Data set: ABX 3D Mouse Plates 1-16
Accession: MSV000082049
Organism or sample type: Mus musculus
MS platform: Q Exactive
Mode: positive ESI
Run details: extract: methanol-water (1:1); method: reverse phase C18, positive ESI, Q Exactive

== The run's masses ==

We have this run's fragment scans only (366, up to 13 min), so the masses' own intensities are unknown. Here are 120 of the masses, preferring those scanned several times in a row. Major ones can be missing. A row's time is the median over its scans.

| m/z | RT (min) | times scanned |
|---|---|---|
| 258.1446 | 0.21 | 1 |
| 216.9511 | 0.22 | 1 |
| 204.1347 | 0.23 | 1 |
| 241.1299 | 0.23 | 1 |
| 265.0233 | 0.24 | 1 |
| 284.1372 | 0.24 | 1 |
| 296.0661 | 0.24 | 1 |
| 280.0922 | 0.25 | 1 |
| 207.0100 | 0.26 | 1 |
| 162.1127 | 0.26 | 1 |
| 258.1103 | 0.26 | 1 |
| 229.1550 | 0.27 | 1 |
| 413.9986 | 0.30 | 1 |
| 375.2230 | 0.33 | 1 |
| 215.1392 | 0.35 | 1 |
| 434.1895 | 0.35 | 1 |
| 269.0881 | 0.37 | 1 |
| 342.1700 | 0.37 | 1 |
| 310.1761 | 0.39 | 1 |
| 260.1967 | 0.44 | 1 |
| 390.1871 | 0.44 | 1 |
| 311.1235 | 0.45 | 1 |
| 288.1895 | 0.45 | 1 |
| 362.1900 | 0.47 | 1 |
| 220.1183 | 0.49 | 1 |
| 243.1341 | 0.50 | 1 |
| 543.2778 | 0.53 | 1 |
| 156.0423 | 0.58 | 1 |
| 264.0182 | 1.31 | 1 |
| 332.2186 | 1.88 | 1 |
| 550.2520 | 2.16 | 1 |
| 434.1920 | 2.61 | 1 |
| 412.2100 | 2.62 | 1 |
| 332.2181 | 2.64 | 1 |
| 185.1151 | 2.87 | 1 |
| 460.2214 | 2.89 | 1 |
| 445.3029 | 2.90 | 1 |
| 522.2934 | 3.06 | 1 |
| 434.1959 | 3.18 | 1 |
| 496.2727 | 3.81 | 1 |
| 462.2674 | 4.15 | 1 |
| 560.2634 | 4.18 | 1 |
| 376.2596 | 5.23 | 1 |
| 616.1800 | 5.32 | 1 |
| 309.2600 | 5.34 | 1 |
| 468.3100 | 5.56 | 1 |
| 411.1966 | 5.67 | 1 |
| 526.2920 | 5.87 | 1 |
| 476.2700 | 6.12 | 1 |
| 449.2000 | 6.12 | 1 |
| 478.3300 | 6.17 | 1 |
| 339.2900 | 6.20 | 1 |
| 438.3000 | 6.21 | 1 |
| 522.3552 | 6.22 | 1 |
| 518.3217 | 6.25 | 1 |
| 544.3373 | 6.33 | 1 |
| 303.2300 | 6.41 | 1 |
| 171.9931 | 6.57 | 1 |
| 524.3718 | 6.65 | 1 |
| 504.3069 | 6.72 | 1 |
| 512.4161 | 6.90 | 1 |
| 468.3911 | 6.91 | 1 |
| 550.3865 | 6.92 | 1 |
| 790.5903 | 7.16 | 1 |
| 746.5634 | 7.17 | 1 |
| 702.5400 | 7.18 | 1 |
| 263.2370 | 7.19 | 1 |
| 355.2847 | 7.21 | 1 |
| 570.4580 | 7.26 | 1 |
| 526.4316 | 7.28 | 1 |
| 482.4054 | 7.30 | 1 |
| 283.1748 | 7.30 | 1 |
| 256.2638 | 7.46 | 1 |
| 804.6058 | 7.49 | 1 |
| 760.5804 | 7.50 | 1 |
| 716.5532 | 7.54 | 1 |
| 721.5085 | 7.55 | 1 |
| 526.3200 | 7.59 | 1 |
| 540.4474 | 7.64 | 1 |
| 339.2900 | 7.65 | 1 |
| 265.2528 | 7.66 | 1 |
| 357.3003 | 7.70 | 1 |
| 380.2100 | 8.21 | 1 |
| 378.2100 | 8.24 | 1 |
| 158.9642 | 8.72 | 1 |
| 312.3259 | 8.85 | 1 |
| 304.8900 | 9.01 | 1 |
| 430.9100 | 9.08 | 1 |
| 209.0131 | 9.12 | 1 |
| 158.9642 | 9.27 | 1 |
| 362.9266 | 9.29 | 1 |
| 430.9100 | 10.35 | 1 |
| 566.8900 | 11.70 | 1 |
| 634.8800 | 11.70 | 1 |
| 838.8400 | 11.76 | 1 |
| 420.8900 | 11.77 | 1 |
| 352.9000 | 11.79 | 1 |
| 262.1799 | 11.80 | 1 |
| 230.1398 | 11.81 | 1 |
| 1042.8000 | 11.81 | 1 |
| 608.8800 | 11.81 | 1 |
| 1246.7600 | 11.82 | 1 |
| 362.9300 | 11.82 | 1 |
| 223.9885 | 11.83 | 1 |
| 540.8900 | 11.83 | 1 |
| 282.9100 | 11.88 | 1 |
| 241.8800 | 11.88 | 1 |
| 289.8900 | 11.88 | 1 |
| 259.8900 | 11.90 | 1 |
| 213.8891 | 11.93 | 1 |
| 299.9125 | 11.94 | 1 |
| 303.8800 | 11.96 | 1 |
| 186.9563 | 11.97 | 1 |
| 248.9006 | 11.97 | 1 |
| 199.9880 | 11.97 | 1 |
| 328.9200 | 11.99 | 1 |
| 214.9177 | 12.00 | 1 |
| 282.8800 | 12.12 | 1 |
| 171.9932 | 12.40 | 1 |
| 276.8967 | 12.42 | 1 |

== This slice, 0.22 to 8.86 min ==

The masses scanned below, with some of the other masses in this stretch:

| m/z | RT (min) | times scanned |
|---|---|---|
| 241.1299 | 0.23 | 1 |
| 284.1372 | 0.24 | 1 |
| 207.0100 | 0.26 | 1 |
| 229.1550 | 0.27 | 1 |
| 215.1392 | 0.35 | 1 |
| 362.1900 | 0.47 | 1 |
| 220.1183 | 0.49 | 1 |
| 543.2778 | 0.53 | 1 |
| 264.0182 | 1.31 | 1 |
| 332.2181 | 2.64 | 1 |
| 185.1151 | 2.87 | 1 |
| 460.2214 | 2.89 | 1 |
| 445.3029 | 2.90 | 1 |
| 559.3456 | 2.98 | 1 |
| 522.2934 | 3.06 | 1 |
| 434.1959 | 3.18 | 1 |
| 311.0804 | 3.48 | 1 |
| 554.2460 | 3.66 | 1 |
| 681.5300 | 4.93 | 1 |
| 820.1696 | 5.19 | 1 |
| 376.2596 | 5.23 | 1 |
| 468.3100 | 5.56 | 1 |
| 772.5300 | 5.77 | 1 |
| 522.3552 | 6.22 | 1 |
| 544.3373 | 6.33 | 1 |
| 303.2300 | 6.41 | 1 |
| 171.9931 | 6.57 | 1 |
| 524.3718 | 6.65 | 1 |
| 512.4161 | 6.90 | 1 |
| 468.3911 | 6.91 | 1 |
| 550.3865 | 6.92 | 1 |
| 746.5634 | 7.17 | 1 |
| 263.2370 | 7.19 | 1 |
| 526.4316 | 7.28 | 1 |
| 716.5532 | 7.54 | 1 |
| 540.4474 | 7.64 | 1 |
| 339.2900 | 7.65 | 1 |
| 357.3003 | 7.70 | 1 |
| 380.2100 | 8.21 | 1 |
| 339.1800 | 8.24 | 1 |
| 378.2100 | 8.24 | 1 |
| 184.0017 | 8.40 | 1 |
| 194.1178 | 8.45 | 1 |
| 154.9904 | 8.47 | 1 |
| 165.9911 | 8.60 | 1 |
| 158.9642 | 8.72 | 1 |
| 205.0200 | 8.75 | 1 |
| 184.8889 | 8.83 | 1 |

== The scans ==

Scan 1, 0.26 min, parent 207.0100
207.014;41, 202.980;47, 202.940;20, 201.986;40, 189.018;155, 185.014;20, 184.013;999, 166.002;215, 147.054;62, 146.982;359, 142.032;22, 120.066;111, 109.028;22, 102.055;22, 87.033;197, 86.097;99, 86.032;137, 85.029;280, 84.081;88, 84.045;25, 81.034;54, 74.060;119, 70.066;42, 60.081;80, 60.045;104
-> Fragments with one fitting formula: 81.034 C5H5O+.

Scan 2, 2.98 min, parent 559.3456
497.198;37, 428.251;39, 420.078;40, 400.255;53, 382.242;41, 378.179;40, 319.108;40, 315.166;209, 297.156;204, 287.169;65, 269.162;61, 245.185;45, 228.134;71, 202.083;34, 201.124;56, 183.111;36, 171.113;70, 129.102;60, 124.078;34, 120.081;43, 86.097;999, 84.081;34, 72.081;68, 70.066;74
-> C25H47N6O8+; most likely C25H46N6O8 as [M+H]+. No structure assigned.
Peaks: 70.066 = C4H8N+; 72.081 = C4H10N+; 86.097 = C5H12N+; 120.081 = C8H10N+; 129.102 = C6H13N2O+; 171.113 = C8H15N2O2+; 201.124 = C9H17N2O3+; 228.134 = C10H18N3O3+; 287.169 = C7H23N6O6+; 315.166 = C13H23N4O5+; 400.255 = C18H34N5O5+ (loss of C7H13NO3)

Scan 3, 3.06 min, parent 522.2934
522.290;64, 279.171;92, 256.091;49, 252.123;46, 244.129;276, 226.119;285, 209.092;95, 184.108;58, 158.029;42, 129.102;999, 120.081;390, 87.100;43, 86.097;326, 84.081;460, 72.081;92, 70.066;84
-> The ion is C25H40N5O7+. Class: Polypeptides.
Peaks: 70.066 = C4H8N+; 72.081 = C4H10N+; 84.081 = C5H10N+; 86.097 = C5H12N+; 120.081 = C8H10N+; 129.102 = C6H13N2O+; 158.029 = C2H8NO7+; 184.108 = C8H14N3O2+; 209.092 = C10H13N2O3+; 226.119 = C10H16N3O3+; 244.129 = C10H18N3O4+; 252.123 = C13H18NO4+; 279.171 = C15H23N2O3+; 522.290 = C25H40N5O7+ precursor

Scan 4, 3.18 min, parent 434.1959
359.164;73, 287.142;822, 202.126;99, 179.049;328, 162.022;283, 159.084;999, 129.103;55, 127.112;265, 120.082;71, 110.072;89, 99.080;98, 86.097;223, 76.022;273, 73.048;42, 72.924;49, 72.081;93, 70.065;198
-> C18H32N3O7S+; most likely C18H31N3O7S as [M+H]+. No structure assigned.
Ranked candidates for C18H31N3O7S [M+H]+: CCCCCC(=O)CCSCC(NC(=O)CCC(N)C(=O)O)C(=O)NCC(=O)O (in silico), p=22%; not listed, p=78%
Peaks: 70.065 = C4H8N+; 72.081 = C4H10N+; 76.022 = C2H6NS+; 86.097 = C5H12N+; 99.080 = C6H11O+; 110.072 = C5H8N3+; 120.082 = C8H10N+; 127.112 = C8H15O+; 129.103 = C6H13N2O+; 159.084 = C8H15OS+; 162.022 = C5H8NO3S+; 202.126 = C10H20NOS+; 287.142 = C13H23N2O3S+ (loss of C5H9NO4); 359.164 = C16H27N2O5S+ (loss of C2H5NO2)

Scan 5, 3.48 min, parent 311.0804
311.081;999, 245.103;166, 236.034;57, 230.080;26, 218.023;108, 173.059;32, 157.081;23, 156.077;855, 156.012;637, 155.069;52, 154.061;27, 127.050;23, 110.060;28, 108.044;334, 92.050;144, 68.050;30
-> Putatively Sulfadimethoxine (C12H14N4O4S, [M+H]+): COc1cc(NS(=O)(=O)c2ccc(N)cc2)nc(OC)n1 Alternative with the same formula: Sulfadoxine (COc1ncnc(NS(=O)(=O)c2ccc(N)cc2)c1OC).
Peaks: 92.050 = C6H6N+; 108.044 = C6H6NO+; 110.060 = C6H8NO+; 127.050 = C5H7N2O2+ (loss of C7H8N2O2S); 154.061 = C6H8N3O2+ (loss of C6H7NO2S); 156.012 = C6H6NO2S+ (loss of C6H9N3O2); 156.077 = C6H10N3O2+ (loss of C6H5NO2S); 218.023 = C6H8N3O4S+ (loss of C6H7N); 245.103 = C12H13N4O2+ (loss of H2O2S); 311.081 = C12H15N4O4S+ precursor

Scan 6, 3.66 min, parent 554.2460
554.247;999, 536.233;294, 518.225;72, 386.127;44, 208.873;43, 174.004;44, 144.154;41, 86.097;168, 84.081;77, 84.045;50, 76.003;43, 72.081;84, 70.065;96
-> Formula only (level 4): C23H39NO14, [M+H]+.
Peaks: 70.065 = C4H8N+; 72.081 = C4H10N+; 76.003 = CH2NO3+; 84.045 = C4H6NO+; 84.081 = C5H10N+; 86.097 = C5H12N+; 174.004 = C5H4NO6+; 518.225 = C23H36NO12+ (loss of 2 H2O); 536.233 = C23H38NO13+ (loss of H2O); 554.247 = C23H40NO14+ precursor

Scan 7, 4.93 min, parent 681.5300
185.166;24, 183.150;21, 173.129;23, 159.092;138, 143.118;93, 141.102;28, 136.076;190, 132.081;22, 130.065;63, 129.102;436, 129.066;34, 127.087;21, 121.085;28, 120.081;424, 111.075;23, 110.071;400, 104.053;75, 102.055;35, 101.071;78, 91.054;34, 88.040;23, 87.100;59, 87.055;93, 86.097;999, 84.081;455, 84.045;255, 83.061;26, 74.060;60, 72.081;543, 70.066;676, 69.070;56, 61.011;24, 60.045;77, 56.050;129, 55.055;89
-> Fragments with one fitting formula: 159.092 C10H11N2+, 143.118 C7H15N2O+, 136.076 C8H10NO+, 130.065 C9H8N+, 129.102 C6H13N2O+, 120.081 C8H10N+, 110.071 C5H8N3+, 101.071 C4H9N2O+, 87.055 C3H7N2O+, 86.097 C5H12N+, 84.081 C5H10N+, 84.045 C4H6NO+, 74.060 C3H8NO+, 72.081 C4H10N+, 70.066 C4H8N+, 69.070 C5H9+, 60.045 C2H6NO+, 56.050 C3H6N+, 55.055 C4H7+.

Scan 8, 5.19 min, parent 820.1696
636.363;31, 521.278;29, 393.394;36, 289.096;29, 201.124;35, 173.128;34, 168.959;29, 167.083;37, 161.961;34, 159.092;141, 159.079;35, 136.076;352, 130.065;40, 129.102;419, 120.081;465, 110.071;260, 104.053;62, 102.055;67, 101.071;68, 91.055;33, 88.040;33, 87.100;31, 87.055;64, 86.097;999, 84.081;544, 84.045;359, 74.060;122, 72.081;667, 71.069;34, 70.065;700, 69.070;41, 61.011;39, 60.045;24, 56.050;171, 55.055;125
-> Fragments with one fitting formula: 159.092 C10H11N2+, 136.076 C8H10NO+, 120.081 C8H10N+, 110.071 C5H8N3+, 102.055 C4H8NO2+, 101.071 C4H9N2O+, 87.055 C3H7N2O+, 86.097 C5H12N+, 84.081 C5H10N+, 84.045 C4H6NO+, 74.060 C3H8NO+, 72.081 C4H10N+, 70.065 C4H8N+, 56.050 C3H6N+, 55.055 C4H7+.

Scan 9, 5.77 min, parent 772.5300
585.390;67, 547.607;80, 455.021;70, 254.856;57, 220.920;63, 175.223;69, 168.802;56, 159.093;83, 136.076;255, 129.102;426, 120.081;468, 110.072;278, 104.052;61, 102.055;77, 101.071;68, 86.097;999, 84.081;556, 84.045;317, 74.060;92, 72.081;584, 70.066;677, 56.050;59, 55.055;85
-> Fragments with one fitting formula: 120.081 C8H10N+, 102.055 C4H8NO2+, 101.071 C4H9N2O+, 86.097 C5H12N+, 84.081 C5H10N+, 84.045 C4H6NO+, 74.060 C3H8NO+, 72.081 C4H10N+, 70.066 C4H8N+, 56.050 C3H6N+, 55.055 C4H7+.

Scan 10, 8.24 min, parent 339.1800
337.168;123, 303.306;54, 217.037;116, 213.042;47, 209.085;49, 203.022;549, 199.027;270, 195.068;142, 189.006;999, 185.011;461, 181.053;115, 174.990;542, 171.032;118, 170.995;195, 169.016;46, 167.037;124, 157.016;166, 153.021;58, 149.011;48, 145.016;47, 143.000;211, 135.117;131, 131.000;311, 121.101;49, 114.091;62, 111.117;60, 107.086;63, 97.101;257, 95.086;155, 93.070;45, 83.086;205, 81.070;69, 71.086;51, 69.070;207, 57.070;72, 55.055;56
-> Fragments with one fitting formula: 135.117 C10H15+, 114.091 C6H12NO+, 111.117 C8H15+, 107.086 C8H11+, 97.101 C7H13+, 95.086 C7H11+, 83.086 C6H11+, 81.070 C6H9+, 71.086 C5H11+, 69.070 C5H9+, 57.070 C4H9+, 55.055 C4H7+.

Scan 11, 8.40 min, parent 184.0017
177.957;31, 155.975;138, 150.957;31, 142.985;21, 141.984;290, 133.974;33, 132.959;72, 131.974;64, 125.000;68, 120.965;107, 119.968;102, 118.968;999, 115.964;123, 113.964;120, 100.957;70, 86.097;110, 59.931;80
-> Likely inorganic or metal-containing ion.

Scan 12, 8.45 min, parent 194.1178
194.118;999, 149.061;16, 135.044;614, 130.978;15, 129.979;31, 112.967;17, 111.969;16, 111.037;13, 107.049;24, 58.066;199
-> [M]+ of C11H16NO2; best candidate, uncertain: (4-carboxyphenyl)methyl-trimethylazanium, C[N+](C)(C)Cc1ccc(C(=O)O)cc1.
Ranked candidates for C11H16NO2 [M]+: (4-carboxyphenyl)methyl-trimethylazanium, C[N+](C)(C)Cc1ccc(C(=O)O)cc1, p=58%; (3-carboxyphenyl)methyl-trimethylazanium, C[N+](C)(C)Cc1cccc(C(=O)O)c1, p=6%; not listed, p=36%
Peaks: 58.066 = C3H8N+ (loss of C8H8O2); 135.044 = C8H7O2+ (loss of C3H9N); 194.118 = C11H16NO2+ precursor

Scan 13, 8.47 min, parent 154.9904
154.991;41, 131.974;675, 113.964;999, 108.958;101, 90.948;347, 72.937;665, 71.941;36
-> Likely inorganic or metal-containing ion.

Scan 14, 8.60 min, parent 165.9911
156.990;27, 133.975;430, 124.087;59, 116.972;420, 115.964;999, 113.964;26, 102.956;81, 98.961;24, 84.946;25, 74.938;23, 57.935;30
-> Likely inorganic or metal-containing ion.

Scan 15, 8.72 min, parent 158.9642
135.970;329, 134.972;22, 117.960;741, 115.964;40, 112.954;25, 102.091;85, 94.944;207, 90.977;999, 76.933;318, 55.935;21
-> Likely salt cluster ion.

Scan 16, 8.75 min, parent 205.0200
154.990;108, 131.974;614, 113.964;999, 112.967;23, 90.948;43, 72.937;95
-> Likely inorganic or metal-containing ion.

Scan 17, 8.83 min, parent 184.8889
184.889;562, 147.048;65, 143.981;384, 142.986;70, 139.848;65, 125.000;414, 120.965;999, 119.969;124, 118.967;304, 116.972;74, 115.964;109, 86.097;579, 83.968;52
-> Likely inorganic or metal-containing ion. A better scan would help confirm this.

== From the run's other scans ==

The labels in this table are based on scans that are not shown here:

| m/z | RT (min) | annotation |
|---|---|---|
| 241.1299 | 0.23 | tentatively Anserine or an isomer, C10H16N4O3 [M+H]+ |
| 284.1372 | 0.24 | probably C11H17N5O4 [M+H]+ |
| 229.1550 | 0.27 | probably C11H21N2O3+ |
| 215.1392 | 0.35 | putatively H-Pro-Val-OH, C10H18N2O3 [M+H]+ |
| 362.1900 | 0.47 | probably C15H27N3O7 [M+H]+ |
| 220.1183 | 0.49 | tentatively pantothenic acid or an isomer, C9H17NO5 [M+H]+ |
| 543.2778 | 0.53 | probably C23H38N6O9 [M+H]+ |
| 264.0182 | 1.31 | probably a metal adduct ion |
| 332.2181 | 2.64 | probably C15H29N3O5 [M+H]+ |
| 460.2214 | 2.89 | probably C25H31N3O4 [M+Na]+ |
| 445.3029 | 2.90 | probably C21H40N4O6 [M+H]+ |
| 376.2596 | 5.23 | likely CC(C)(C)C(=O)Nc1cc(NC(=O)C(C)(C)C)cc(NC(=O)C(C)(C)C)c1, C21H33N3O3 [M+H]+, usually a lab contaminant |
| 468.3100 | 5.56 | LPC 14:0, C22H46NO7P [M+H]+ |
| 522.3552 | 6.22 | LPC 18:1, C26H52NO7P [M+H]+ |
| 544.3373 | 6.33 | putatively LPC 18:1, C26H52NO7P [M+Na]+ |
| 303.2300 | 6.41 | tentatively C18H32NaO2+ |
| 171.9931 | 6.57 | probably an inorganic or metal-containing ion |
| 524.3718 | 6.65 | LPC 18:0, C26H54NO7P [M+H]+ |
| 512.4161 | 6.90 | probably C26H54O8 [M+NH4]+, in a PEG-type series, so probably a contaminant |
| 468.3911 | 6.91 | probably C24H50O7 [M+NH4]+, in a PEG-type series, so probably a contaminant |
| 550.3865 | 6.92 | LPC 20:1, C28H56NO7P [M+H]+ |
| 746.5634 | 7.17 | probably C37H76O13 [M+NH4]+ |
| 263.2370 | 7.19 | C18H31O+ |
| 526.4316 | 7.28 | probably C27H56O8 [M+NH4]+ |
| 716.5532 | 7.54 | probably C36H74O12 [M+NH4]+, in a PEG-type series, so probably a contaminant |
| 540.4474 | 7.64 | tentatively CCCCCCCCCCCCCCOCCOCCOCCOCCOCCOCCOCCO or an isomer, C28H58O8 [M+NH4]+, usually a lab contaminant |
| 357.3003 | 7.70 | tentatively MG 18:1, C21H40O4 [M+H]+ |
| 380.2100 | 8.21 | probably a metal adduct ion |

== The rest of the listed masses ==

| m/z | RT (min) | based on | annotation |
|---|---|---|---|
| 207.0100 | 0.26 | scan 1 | unknown |
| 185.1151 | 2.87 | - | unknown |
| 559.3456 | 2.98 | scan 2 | probably C25H46N6O8 [M+H]+ |
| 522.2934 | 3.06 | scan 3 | C25H40N5O7+ |
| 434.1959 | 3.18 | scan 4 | probably C18H31N3O7S [M+H]+ |
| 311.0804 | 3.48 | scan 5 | putatively Sulfadimethoxine or an isomer, C12H14N4O4S [M+H]+, often an added standard |
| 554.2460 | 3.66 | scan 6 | probably C23H39NO14 [M+H]+ |
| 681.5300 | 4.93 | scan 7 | unknown |
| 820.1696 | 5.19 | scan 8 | unknown |
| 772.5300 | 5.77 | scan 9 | unknown |
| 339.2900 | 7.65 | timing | probably [M+H-H2O]+ of the molecule that gives 357.3003 (tentatively MG 18:1) |
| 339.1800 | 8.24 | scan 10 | unknown |
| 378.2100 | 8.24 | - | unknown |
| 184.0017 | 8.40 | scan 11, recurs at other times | probably an inorganic or metal-containing ion (perhaps background, or a peak's tail) |
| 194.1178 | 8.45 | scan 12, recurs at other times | tentatively (4-carboxyphenyl)methyl-trimethylazanium, C11H16NO2 [M]+, usually a lab contaminant (perhaps background, or a peak's tail) |
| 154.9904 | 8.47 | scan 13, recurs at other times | probably an inorganic or metal-containing ion (perhaps background, or a peak's tail) |
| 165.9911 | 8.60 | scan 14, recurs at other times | probably an inorganic or metal-containing ion (perhaps background, or a peak's tail) |
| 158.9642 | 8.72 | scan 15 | probably a salt cluster ion |
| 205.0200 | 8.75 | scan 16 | probably an inorganic or metal-containing ion |
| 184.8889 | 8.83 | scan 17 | probably an inorganic or metal-containing ion |

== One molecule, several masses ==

- At 7.70 min, 2 masses probably come from one molecule, tentatively MG 18:1 (C21H40O4): 357.3003 [M+H]+ and 339.2900 [M+H-H2O]+.